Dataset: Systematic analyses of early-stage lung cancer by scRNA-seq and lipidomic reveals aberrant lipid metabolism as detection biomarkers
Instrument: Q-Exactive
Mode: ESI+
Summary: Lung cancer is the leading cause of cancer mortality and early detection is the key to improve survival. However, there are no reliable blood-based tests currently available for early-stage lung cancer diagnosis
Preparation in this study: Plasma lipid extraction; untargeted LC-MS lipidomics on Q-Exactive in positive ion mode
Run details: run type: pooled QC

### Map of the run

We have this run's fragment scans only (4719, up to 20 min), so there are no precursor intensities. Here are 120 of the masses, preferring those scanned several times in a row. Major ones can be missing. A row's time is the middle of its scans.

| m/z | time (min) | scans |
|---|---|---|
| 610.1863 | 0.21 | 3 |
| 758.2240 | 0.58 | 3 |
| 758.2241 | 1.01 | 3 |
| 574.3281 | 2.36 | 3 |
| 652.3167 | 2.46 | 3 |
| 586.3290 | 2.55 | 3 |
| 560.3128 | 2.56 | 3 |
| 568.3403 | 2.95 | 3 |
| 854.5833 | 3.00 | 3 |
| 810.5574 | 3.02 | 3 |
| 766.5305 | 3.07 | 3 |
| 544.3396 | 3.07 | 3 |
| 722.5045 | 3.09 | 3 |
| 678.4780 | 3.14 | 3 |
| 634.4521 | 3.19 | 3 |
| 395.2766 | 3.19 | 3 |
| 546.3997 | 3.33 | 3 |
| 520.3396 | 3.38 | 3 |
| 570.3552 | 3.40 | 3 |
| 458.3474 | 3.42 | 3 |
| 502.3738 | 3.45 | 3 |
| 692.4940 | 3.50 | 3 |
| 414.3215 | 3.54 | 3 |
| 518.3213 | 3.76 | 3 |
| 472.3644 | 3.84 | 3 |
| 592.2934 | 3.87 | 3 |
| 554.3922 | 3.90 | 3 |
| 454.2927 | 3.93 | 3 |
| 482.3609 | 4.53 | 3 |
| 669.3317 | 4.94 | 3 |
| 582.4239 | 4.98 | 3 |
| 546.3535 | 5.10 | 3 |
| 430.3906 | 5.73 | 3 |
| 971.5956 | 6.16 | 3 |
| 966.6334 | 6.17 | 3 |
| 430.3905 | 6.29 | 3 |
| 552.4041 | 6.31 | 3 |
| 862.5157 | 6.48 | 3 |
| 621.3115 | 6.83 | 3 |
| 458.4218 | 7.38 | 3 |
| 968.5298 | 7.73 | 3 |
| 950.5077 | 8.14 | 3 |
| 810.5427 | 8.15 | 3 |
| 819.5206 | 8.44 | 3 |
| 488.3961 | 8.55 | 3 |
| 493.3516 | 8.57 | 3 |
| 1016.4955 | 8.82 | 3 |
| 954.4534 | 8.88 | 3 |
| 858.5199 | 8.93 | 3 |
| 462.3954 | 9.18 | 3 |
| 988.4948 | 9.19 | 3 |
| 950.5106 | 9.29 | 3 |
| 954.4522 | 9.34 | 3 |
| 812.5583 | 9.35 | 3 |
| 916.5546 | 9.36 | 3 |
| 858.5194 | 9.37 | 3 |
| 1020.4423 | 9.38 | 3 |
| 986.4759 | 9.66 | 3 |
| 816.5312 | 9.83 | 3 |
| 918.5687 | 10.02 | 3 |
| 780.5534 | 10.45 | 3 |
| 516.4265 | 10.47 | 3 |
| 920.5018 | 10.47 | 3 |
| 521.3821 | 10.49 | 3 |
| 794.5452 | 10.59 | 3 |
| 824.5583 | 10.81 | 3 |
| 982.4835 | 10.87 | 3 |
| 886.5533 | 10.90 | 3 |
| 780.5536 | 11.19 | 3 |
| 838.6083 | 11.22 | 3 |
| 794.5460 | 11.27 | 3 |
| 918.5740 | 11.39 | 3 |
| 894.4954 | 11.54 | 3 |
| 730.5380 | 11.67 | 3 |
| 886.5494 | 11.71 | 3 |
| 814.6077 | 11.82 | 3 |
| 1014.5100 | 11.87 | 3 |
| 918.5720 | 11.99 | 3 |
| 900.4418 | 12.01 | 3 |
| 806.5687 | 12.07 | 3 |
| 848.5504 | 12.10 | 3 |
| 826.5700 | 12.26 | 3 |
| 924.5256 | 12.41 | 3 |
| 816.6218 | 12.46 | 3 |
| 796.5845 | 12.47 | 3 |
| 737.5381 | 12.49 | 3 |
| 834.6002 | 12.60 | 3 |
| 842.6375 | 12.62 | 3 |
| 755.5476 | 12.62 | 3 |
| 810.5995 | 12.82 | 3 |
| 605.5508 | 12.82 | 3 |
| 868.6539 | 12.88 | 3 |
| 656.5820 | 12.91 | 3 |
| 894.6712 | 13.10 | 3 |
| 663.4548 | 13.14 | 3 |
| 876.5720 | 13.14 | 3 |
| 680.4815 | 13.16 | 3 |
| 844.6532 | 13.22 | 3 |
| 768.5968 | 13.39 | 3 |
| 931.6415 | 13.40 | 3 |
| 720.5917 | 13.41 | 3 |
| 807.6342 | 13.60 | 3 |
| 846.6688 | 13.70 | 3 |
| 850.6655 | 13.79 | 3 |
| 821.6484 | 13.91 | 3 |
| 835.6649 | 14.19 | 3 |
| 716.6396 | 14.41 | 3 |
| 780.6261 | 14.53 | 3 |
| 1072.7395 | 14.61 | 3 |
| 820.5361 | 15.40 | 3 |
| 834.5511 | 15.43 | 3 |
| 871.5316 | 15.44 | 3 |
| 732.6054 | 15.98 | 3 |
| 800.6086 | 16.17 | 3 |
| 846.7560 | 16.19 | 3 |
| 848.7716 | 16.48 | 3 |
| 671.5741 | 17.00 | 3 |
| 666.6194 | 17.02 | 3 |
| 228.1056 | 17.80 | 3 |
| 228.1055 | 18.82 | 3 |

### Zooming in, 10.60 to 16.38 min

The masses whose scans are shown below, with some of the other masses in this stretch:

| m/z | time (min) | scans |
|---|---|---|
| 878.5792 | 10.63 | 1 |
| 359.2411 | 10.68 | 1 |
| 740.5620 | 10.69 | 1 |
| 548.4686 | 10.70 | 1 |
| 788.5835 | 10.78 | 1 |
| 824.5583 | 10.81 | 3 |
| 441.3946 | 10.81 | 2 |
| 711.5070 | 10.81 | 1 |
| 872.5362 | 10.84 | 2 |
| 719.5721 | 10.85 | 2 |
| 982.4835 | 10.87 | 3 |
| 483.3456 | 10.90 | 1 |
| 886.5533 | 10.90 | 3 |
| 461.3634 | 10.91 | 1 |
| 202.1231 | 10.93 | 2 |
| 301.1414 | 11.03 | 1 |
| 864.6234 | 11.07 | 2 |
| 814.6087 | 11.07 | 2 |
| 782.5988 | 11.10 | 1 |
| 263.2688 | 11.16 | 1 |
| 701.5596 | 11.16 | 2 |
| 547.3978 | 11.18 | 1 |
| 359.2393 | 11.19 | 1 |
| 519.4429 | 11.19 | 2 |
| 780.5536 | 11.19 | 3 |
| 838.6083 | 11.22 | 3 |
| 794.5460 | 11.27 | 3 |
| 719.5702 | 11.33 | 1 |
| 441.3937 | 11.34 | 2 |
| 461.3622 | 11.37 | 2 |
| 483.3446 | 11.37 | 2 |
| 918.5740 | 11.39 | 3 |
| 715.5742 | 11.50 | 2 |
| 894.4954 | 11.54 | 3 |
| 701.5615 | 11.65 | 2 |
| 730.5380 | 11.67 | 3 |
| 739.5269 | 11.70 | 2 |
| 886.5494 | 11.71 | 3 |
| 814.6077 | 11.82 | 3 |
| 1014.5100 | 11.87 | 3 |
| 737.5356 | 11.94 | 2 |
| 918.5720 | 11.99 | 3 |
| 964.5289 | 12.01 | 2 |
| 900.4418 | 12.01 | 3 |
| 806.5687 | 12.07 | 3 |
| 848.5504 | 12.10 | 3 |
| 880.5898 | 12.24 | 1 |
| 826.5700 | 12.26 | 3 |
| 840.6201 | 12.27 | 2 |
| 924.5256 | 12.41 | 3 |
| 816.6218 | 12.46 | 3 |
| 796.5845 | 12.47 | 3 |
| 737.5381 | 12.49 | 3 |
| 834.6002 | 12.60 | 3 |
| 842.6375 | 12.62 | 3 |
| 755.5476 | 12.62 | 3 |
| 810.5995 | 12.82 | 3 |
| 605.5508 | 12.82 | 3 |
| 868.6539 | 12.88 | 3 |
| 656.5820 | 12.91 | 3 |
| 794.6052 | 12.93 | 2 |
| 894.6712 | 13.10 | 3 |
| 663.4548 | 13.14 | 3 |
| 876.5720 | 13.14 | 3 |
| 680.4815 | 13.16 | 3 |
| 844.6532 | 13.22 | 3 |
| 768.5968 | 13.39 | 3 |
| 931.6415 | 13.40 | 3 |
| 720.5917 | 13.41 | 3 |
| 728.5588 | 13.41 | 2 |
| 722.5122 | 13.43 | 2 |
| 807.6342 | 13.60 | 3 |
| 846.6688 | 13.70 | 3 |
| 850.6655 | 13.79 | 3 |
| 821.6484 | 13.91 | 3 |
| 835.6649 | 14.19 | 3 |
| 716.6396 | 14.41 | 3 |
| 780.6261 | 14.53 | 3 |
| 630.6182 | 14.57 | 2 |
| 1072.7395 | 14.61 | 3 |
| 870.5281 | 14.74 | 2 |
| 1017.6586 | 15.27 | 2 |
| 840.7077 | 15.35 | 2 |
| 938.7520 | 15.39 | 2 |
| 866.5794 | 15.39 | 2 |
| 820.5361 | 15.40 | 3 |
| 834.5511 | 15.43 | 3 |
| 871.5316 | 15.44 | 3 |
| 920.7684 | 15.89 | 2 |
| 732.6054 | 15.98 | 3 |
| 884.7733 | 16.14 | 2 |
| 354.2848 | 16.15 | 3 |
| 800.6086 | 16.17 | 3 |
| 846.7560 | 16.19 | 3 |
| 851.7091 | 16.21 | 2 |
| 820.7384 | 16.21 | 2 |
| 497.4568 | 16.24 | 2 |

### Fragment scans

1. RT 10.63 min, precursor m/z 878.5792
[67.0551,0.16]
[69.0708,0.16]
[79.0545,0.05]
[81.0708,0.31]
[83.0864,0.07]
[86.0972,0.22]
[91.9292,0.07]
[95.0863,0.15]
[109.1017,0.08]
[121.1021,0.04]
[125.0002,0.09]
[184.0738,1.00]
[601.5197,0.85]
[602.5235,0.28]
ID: Best ion formula, uncertain: C45H85NO13P+.
Peak assignments: 67.0551 C5H7+; 69.0708 C5H9+; 79.0545 C6H7+; 81.0708 C6H9+; 83.0864 C6H11+; 95.0863 C7H11+; 109.1017 C8H13+; 121.1021 C9H13+; 125.0002 C2H6O4P+; 601.5197 C39H69O4+

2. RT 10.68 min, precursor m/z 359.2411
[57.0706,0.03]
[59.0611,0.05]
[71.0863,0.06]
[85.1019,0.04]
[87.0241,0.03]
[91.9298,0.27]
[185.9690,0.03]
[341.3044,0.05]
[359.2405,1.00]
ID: Ion formula C17H36NaO6+; adduct and structure open. Another ion of the same compound would help confirm this.

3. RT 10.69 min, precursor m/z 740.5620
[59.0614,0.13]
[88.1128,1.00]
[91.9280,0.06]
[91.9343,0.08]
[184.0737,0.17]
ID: Low-mass fragments fit 88.1128 C5H14N+, 59.0614 C2H7N2+.

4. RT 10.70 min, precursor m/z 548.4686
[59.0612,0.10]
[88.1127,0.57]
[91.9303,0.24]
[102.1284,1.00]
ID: Low-mass fragments fit 102.1284 C6H16N+, 88.1127 C5H14N+, 59.0612 C2H7N2+.

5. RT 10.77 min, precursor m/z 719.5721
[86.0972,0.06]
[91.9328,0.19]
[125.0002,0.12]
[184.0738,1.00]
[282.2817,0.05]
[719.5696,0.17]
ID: C39H80N2O7P+; most likely C39H79N2O7P as [M+H]+. No structure assigned.
Peak assignments: 86.0972 C5H12N+; 282.2817 C18H36NO+; 719.5696 C39H80N2O7P+ precursor

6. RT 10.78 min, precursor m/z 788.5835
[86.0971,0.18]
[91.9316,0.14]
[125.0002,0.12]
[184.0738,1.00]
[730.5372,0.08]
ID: Best ion formula, uncertain: C42H83N3O8P+.
Peak assignments: 86.0971 C5H12N+; 730.5372 C40H77NO8P+

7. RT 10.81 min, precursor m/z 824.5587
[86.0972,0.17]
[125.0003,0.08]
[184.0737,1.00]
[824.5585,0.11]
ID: Tentatively the lipid PC 36:2 (C44H84NO8P, [M+K]+). Another ion of the same compound would help confirm this.
Peak assignments: 86.0972 C5H12N+; 824.5585 C44H84KNO8P+ precursor

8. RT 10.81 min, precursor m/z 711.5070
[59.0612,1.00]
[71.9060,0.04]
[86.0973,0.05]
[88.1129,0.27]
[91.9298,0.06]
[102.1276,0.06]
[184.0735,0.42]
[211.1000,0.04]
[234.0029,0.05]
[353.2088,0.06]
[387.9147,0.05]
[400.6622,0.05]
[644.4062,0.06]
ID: Low-mass fragments fit 102.1276 C6H16N+, 88.1129 C5H14N+, 86.0973 C5H12N+, 59.0612 C2H7N2+.

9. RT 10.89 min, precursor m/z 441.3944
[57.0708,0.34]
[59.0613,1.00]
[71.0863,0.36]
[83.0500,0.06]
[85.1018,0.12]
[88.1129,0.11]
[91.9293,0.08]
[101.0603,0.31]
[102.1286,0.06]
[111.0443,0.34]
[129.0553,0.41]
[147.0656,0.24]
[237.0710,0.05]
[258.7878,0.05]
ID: C27H53O4+; most likely C27H52O4 as [M+H]+. No structure assigned. Class: Fatty Acyls.
Ranked candidates for C27H52O4 [M+H]+: CCCCCCCCCCCCCOC(=O)CCCCC(=O)OCCCCCCCC (in silico) 0.14; something else 0.86
Peak assignments: 57.0708 C4H9+; 71.0863 C5H11+; 83.0500 C5H7O+; 85.1018 C6H13+; 101.0603 C5H9O2+; 111.0443 C6H7O2+; 129.0553 C6H9O3+; 147.0656 C6H11O4+

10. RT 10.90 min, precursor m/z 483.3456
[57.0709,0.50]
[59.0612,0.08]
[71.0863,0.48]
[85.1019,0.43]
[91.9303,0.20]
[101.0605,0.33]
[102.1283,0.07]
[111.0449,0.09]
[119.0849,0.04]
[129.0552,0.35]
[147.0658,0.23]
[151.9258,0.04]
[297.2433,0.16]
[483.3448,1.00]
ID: Tentatively 2-O-(8-methylnonyl) 1-O-undecyl benzene-1,2-dicarboxylate, CCCCCCCCCCCOC(=O)c1ccccc1C(=O)OCCCCCCCC(C)C or a related isomer (C29H48O4, [M+Na]+). Another ion of the same compound would help confirm this.
Peak assignments: 57.0709 C4H9+; 71.0863 C5H11+; 85.1019 C6H13+; 101.0605 C5H9O2+; 111.0449 C6H7O2+; 129.0552 C6H9O3+; 147.0658 C6H11O4+; 483.3448 C29H48NaO4+ precursor

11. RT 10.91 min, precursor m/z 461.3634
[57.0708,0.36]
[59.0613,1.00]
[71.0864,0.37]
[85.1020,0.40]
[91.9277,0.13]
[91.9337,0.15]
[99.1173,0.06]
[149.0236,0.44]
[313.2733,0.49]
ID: Ion formula C29H49O4+; adduct and structure open. A better scan would help confirm this.
Peak assignments: 57.0708 C4H9+; 71.0864 C5H11+; 85.1020 C6H13+; 99.1173 C7H15+; 149.0236 C8H5O3+; 313.2733 C19H37O3+

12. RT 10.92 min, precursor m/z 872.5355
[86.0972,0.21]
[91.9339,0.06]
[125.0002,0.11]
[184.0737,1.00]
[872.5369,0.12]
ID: Best ion formula, uncertain: C47H80NNaO10P+. Another ion of the same compound would help confirm this.
Peak assignments: 86.0972 C5H12N+; 872.5369 C47H80NNaO10P+ precursor

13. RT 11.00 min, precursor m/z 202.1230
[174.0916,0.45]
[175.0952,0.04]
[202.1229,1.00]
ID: [M+H]+ of C13H15NO; best candidate, uncertain: 6-ethoxy-2,4-dimethylquinoline, CCOc1ccc2nc(C)cc(C)c2c1.
Ranked candidates for C13H15NO [M+H]+: 6-ethoxy-2,4-dimethylquinoline, CCOc1ccc2nc(C)cc(C)c2c1 0.66; something else 0.34
Peak assignments: 174.0916 C11H12NO+; 202.1229 C13H16NO+ precursor

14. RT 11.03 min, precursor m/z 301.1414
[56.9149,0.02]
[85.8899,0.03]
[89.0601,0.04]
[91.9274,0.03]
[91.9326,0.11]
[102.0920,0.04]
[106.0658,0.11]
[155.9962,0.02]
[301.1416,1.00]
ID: Low-mass fragments fit 106.0658 C7H8N+, 89.0601 C4H9O2+. Possible markers: 89.0601 (polyethylene glycol unit).

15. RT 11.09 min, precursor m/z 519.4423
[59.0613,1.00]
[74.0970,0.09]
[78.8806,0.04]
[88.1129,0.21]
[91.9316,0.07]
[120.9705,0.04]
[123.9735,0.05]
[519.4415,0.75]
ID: Best ion formula, uncertain: C31H60NaO4+. Another ion of the same compound would help confirm this. Much of the strong signal is not assigned to this ion.

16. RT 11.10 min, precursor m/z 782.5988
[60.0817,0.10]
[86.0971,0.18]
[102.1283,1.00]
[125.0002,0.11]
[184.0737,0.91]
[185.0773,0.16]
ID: Low-mass fragments fit 102.1283 C6H16N+, 86.0971 C5H12N+, 60.0817 C3H10N+.

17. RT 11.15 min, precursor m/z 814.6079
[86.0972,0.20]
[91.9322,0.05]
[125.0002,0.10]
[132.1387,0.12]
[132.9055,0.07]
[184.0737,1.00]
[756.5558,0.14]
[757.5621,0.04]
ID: Low-mass fragments fit 132.1387 C7H18NO+, 86.0972 C5H12N+.

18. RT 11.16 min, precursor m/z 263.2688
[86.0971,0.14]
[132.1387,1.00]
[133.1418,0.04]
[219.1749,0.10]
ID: Best ion formula, uncertain: C14H35N2O2+.
Peak assignments: 86.0971 C5H12N+; 132.1387 C7H18NO+

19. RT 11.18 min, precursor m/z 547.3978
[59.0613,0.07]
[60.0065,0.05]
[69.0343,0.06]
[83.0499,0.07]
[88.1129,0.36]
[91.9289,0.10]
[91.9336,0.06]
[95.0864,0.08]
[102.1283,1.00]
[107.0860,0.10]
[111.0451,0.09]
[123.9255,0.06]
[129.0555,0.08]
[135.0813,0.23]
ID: Low-mass fragments fit 107.0860 C8H11+, 102.1283 C6H16N+, 95.0864 C7H11+, 88.1129 C5H14N+, 59.0613 C2H7N2+.

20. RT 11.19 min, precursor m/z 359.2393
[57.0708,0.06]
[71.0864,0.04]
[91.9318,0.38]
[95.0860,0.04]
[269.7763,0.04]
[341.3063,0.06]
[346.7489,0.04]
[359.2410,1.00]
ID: Ion formula C17H36NaO6+; adduct and structure open. Another ion of the same compound would help confirm this.

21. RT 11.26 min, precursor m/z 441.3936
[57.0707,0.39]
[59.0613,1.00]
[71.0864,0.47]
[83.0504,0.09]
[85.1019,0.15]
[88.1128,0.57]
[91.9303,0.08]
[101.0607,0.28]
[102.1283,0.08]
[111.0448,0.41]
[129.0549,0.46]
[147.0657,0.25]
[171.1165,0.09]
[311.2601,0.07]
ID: C27H53O4+; most likely C27H52O4 as [M+H]+. No structure assigned. Class: Fatty Acyls.
Ranked candidates for C27H52O4 [M+H]+: CCCCCCCCCCCCCOC(=O)CCCCC(=O)OCCCCCCCC (in silico) 0.14; something else 0.86
Peak assignments: 57.0707 C4H9+; 71.0864 C5H11+; 83.0504 C5H7O+; 85.1019 C6H13+; 101.0607 C5H9O2+; 111.0448 C6H7O2+; 129.0549 C6H9O3+; 147.0657 C6H11O4+; 171.1165 C13H15+; 311.2601 C19H35O3+

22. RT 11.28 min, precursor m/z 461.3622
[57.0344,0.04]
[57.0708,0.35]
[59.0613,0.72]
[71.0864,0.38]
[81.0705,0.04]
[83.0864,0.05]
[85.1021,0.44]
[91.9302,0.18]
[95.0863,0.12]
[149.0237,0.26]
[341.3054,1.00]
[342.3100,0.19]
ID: Tentatively 2-O-(8-methylnonyl) 1-O-undecyl benzene-1,2-dicarboxylate, CCCCCCCCCCCOC(=O)c1ccccc1C(=O)OCCCCCCCC(C)C or a related isomer (C29H48O4, [M+H]+).
Peak assignments: 57.0344 C3H5O+; 57.0708 C4H9+; 71.0864 C5H11+; 81.0705 C6H9+; 83.0864 C6H11+; 85.1021 C6H13+; 95.0863 C7H11+; 149.0237 C8H5O3+; 341.3054 C21H41O3+

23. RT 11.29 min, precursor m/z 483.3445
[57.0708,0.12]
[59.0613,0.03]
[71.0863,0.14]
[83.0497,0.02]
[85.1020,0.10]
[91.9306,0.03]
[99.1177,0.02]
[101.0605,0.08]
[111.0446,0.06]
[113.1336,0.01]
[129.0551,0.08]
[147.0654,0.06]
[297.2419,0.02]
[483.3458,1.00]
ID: Tentatively 2-O-(8-methylnonyl) 1-O-undecyl benzene-1,2-dicarboxylate, CCCCCCCCCCCOC(=O)c1ccccc1C(=O)OCCCCCCCC(C)C or a related isomer (C29H48O4, [M+Na]+). Another ion of the same compound would help confirm this.
Peak assignments: 57.0708 C4H9+; 71.0863 C5H11+; 83.0497 C5H7O+; 85.1020 C6H13+; 99.1177 C7H15+; 101.0605 C5H9O2+; 111.0446 C6H7O2+; 113.1336 C8H17+; 129.0551 C6H9O3+; 147.0654 C6H11O4+; 483.3458 C29H48NaO4+ precursor

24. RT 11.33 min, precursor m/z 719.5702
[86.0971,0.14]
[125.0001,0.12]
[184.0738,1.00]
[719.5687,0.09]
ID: C39H80N2O7P+; most likely C39H79N2O7P as [M+H]+. No structure assigned.
Peak assignments: 86.0971 C5H12N+; 719.5687 C39H80N2O7P+ precursor

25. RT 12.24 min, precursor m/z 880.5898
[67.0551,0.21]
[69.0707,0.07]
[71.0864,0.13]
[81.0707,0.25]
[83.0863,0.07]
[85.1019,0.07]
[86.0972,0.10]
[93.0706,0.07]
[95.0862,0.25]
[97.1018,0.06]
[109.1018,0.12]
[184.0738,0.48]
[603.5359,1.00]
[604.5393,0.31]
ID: phosphatidylinositol; PI 36:2; C45H83O13P; [M+NH4]+.
Peak assignments: 67.0551 C5H7+; 69.0707 C5H9+; 71.0864 C5H11+; 81.0707 C6H9+; 83.0863 C6H11+; 85.1019 C6H13+; 93.0706 C7H9+; 95.0862 C7H11+; 97.1018 C7H13+; 109.1018 C8H13+; 603.5359 C39H71O4+

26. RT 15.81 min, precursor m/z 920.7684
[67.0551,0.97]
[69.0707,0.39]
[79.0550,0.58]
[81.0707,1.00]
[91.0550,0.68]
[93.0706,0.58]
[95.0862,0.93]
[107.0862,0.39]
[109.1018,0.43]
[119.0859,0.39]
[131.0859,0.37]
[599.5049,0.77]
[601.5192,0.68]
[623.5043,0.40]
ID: Ion formula C59H102NO6+; adduct and structure open. Class: Glycerolipids.
Peak assignments: 67.0551 C5H7+; 69.0707 C5H9+; 79.0550 C6H7+; 81.0707 C6H9+; 91.0550 C7H7+; 93.0706 C7H9+; 95.0862 C7H11+; 107.0862 C8H11+; 109.1018 C8H13+; 119.0859 C9H11+; 131.0859 C10H11+; 599.5049 C39H67O4+; 601.5192 C39H69O4+; 623.5043 C41H67O4+

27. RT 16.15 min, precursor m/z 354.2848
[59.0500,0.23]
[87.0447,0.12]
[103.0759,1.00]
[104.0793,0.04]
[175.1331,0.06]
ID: C17H40NO6+; most likely C17H36O6 as [M+NH4]+. No structure assigned. Class: Organooxygen compounds.
Ranked candidates for C17H36O6 [M+NH4]+: CCCCOCCOCCOCOCCOCCOCCCC 0.42; something else 0.58
Peak assignments: 59.0500 C3H7O+; 87.0447 C4H7O2+; 103.0759 C5H11O2+; 175.1331 C9H19O3+

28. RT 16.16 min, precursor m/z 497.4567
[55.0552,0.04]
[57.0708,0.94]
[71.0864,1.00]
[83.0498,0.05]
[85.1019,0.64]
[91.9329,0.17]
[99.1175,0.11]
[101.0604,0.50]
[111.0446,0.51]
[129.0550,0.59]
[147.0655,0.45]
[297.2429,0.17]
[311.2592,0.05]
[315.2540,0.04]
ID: Ion formula C31H61O4+; adduct and structure open. Class: Fatty Acyls.
Peak assignments: 55.0552 C4H7+; 57.0708 C4H9+; 71.0864 C5H11+; 83.0498 C5H7O+; 85.1019 C6H13+; 99.1175 C7H15+; 101.0604 C5H9O2+; 111.0446 C6H7O2+; 129.0550 C6H9O3+; 147.0655 C6H11O4+; 297.2429 C18H33O3+; 311.2592 C19H35O3+; 315.2540 C18H35O4+

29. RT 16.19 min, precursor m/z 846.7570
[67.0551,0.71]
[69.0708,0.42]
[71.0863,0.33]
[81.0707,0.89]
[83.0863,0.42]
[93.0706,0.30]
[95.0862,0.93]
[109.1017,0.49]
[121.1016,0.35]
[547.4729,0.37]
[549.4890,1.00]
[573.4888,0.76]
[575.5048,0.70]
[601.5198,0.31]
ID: Lipid: TG 50:3 (C53H96O6, [M+NH4]+).
Peak assignments: 67.0551 C5H7+; 69.0708 C5H9+; 71.0863 C5H11+; 81.0707 C6H9+; 83.0863 C6H11+; 93.0706 C7H9+; 95.0862 C7H11+; 109.1017 C8H13+; 121.1016 C9H13+; 547.4729 C35H63O4+; 549.4890 C35H65O4+; 573.4888 C37H65O4+; 575.5048 C37H67O4+; 601.5198 C39H69O4+

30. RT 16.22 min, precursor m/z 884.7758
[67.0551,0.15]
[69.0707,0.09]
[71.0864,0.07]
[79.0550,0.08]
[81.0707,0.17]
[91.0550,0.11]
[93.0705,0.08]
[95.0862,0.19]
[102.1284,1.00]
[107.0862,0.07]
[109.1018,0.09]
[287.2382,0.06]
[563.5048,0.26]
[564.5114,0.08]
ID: Ion formula C56H102NO6+; adduct and structure open. Class: Glycerolipids.
Peak assignments: 67.0551 C5H7+; 69.0707 C5H9+; 71.0864 C5H11+; 79.0550 C6H7+; 81.0707 C6H9+; 91.0550 C7H7+; 93.0705 C7H9+; 95.0862 C7H11+; 107.0862 C8H11+; 109.1018 C8H13+; 287.2382 C20H31O+; 563.5048 C36H67O4+

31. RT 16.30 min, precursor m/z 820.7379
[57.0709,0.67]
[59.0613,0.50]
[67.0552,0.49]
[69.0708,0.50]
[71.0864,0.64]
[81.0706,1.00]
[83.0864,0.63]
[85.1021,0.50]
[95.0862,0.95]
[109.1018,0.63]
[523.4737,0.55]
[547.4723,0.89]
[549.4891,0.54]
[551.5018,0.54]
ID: [M+NH4]+ of TG 48:2, C51H94O6 (rule-based lipid annotation). Only the total of carbons and double bonds is known.
Peak assignments: 57.0709 C4H9+; 67.0552 C5H7+; 69.0708 C5H9+; 71.0864 C5H11+; 81.0706 C6H9+; 83.0864 C6H11+; 85.1021 C6H13+; 95.0862 C7H11+; 109.1018 C8H13+; 523.4737 C33H63O4+; 547.4723 C35H63O4+; 549.4891 C35H65O4+; 551.5018 C35H67O4+

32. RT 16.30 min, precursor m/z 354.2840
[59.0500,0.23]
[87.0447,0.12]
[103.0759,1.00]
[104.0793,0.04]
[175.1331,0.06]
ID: C17H40NO6+; most likely C17H36O6 as [M+NH4]+. No structure assigned. Class: Organooxygen compounds.
Ranked candidates for C17H36O6 [M+NH4]+: CCCCOCCOCCOCOCCOCCOCCCC 0.42; something else 0.58
Peak assignments: 59.0500 C3H7O+; 87.0447 C4H7O2+; 103.0759 C5H11O2+; 175.1331 C9H19O3+

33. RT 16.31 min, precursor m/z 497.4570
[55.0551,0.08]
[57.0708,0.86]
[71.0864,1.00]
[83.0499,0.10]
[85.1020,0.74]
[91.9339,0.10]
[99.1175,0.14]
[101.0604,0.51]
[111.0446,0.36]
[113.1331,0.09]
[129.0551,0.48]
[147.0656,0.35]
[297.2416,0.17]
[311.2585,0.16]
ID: Ion formula C31H61O4+; adduct and structure open. Class: Fatty Acyls.
Peak assignments: 55.0551 C4H7+; 57.0708 C4H9+; 71.0864 C5H11+; 83.0499 C5H7O+; 85.1020 C6H13+; 99.1175 C7H15+; 101.0604 C5H9O2+; 111.0446 C6H7O2+; 113.1331 C8H17+; 129.0551 C6H9O3+; 147.0656 C6H11O4+; 297.2416 C18H33O3+; 311.2585 C19H35O3+

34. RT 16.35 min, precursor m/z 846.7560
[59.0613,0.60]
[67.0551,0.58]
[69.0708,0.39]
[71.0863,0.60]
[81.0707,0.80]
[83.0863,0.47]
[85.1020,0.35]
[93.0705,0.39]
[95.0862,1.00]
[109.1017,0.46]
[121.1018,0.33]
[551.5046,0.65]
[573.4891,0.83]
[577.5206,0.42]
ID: [M+NH4]+ of TG 50:3, C53H96O6 (rule-based lipid annotation).
Peak assignments: 67.0551 C5H7+; 69.0708 C5H9+; 71.0863 C5H11+; 81.0707 C6H9+; 83.0863 C6H11+; 85.1020 C6H13+; 93.0705 C7H9+; 95.0862 C7H11+; 109.1017 C8H13+; 121.1018 C9H13+; 551.5046 C35H67O4+; 573.4891 C37H65O4+; 577.5206 C37H69O4+

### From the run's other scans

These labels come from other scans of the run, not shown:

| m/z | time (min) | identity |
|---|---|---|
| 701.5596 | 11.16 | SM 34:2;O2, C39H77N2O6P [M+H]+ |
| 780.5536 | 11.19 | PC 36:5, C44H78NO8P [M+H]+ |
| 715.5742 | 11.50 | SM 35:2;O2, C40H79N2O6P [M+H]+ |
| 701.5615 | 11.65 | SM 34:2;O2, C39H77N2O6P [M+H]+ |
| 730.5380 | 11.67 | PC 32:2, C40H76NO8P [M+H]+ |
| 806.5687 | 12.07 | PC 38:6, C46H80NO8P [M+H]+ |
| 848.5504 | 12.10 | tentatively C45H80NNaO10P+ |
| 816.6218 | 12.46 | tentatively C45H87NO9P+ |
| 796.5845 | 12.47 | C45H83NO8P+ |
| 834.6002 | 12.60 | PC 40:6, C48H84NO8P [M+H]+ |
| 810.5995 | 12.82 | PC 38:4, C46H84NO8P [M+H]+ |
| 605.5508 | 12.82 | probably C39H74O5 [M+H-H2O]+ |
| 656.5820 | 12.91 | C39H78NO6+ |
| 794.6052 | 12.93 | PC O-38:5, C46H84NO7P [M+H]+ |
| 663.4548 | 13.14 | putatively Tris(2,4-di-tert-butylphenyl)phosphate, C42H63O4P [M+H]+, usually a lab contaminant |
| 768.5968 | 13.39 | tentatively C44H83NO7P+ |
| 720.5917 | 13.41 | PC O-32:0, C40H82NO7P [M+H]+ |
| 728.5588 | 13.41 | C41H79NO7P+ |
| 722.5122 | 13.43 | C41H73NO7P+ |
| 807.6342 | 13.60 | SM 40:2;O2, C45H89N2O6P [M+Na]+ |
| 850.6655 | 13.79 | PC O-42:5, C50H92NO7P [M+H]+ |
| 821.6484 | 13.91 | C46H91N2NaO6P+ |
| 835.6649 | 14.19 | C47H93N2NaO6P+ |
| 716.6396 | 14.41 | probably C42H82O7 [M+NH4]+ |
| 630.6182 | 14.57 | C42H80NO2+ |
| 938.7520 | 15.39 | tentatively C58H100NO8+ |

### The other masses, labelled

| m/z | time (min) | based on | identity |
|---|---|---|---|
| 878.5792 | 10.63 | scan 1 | tentatively C45H85NO13P+ |
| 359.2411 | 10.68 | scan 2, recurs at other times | probably C17H36NaO6+ (perhaps background, or a peak's tail) |
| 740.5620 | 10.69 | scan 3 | unknown |
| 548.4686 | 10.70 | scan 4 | unknown |
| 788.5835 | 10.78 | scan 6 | tentatively C42H83N3O8P+ |
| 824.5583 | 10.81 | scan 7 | tentatively PC 36:2, C44H84NO8P [M+K]+ |
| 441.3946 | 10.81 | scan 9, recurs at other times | probably C27H52O4 [M+H]+ (perhaps background, or a peak's tail) |
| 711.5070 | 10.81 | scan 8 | unknown |
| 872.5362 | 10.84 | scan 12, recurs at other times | tentatively C47H80NNaO10P+ (perhaps background, or a peak's tail) |
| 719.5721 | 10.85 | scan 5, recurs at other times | probably C39H79N2O7P [M+H]+ (perhaps background, or a peak's tail) |
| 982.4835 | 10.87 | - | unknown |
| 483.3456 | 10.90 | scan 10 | tentatively 2-O-(8-methylnonyl) 1-O-undecyl benzene-1,2-dicarboxylate or an isomer, C29H48O4 [M+Na]+, usually a lab contaminant |
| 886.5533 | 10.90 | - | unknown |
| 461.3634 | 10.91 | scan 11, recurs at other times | probably C29H49O4+ (perhaps background, or a peak's tail) |
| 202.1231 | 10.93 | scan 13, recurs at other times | tentatively 6-ethoxy-2,4-dimethylquinoline, C13H15NO [M+H]+ (perhaps background, or a peak's tail) |
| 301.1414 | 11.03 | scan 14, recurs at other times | unknown (perhaps background, or a peak's tail) |
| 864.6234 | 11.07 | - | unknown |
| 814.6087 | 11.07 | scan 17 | unknown |
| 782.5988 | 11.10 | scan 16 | unknown |
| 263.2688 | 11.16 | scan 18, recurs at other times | tentatively C14H35N2O2+ (perhaps background, or a peak's tail) |
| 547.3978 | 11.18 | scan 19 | unknown |
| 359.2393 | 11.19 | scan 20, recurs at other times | probably C17H36NaO6+ (perhaps background, or a peak's tail) |
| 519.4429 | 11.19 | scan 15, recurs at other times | tentatively C31H60NaO4+ (the spectrum may be mixed) (perhaps background, or a peak's tail) |
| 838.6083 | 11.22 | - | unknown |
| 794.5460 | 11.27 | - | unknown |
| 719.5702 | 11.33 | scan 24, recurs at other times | probably C39H79N2O7P [M+H]+ (perhaps background, or a peak's tail) |
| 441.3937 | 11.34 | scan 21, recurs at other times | probably C27H52O4 [M+H]+ (perhaps background, or a peak's tail) |
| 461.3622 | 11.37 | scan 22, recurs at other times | tentatively 2-O-(8-methylnonyl) 1-O-undecyl benzene-1,2-dicarboxylate or an isomer, C29H48O4 [M+H]+, usually a lab contaminant (perhaps background, or a peak's tail) |
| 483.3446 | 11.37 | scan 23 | tentatively 2-O-(8-methylnonyl) 1-O-undecyl benzene-1,2-dicarboxylate or an isomer, C29H48O4 [M+Na]+, usually a lab contaminant |
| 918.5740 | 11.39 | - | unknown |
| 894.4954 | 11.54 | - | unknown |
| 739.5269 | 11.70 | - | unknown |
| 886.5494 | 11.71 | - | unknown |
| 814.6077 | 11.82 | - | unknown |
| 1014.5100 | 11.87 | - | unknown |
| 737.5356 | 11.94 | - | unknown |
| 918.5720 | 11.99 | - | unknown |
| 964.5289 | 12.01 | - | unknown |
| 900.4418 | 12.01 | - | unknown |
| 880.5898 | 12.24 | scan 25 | PI 36:2, C45H83O13P [M+NH4]+ |
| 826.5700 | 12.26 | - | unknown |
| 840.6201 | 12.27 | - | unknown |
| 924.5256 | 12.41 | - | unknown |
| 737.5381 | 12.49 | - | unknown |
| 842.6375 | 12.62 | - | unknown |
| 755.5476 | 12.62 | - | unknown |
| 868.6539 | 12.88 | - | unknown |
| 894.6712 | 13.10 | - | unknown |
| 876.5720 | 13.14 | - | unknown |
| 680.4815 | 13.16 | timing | probably [M+NH4]+ of the molecule that gives 663.4548 (putatively Tris(2,4-di-tert-butylphenyl)phosphate), usually a lab contaminant |
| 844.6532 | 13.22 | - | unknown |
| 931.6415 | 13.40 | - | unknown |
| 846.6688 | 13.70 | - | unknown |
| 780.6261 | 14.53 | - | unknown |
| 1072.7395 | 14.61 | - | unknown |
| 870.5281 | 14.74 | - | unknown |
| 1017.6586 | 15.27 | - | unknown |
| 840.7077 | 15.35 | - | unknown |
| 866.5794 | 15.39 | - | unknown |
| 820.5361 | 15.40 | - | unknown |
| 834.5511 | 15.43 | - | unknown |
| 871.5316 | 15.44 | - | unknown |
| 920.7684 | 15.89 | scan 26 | C59H102NO6+ |
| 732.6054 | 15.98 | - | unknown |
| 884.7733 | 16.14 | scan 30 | C56H102NO6+ |
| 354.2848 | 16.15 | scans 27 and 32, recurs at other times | probably C17H36O6 [M+NH4]+ (perhaps background, or a peak's tail) |
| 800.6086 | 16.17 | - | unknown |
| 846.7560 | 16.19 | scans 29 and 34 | TG 50:3, C53H96O6 [M+NH4]+ |
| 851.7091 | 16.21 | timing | probably [M+Na]+ of the molecule that gives 846.7560 (TG 50:3) |
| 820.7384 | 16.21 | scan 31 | TG 48:2, C51H94O6 [M+NH4]+ |
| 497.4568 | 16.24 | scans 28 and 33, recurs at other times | C31H61O4+ (perhaps background, or a peak's tail) |

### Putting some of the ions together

- At 13.14 min, 2 masses probably come from one molecule, putatively Tris(2,4-di-tert-butylphenyl)phosphate (C42H63O4P), usually a lab contaminant: 663.4548 [M+H]+ and 680.4815 [M+NH4]+.
- At 16.19 min, 2 masses probably come from one molecule, TG 50:3 (C53H96O6): 846.7560 [M+NH4]+ and 851.7091 [M+Na]+.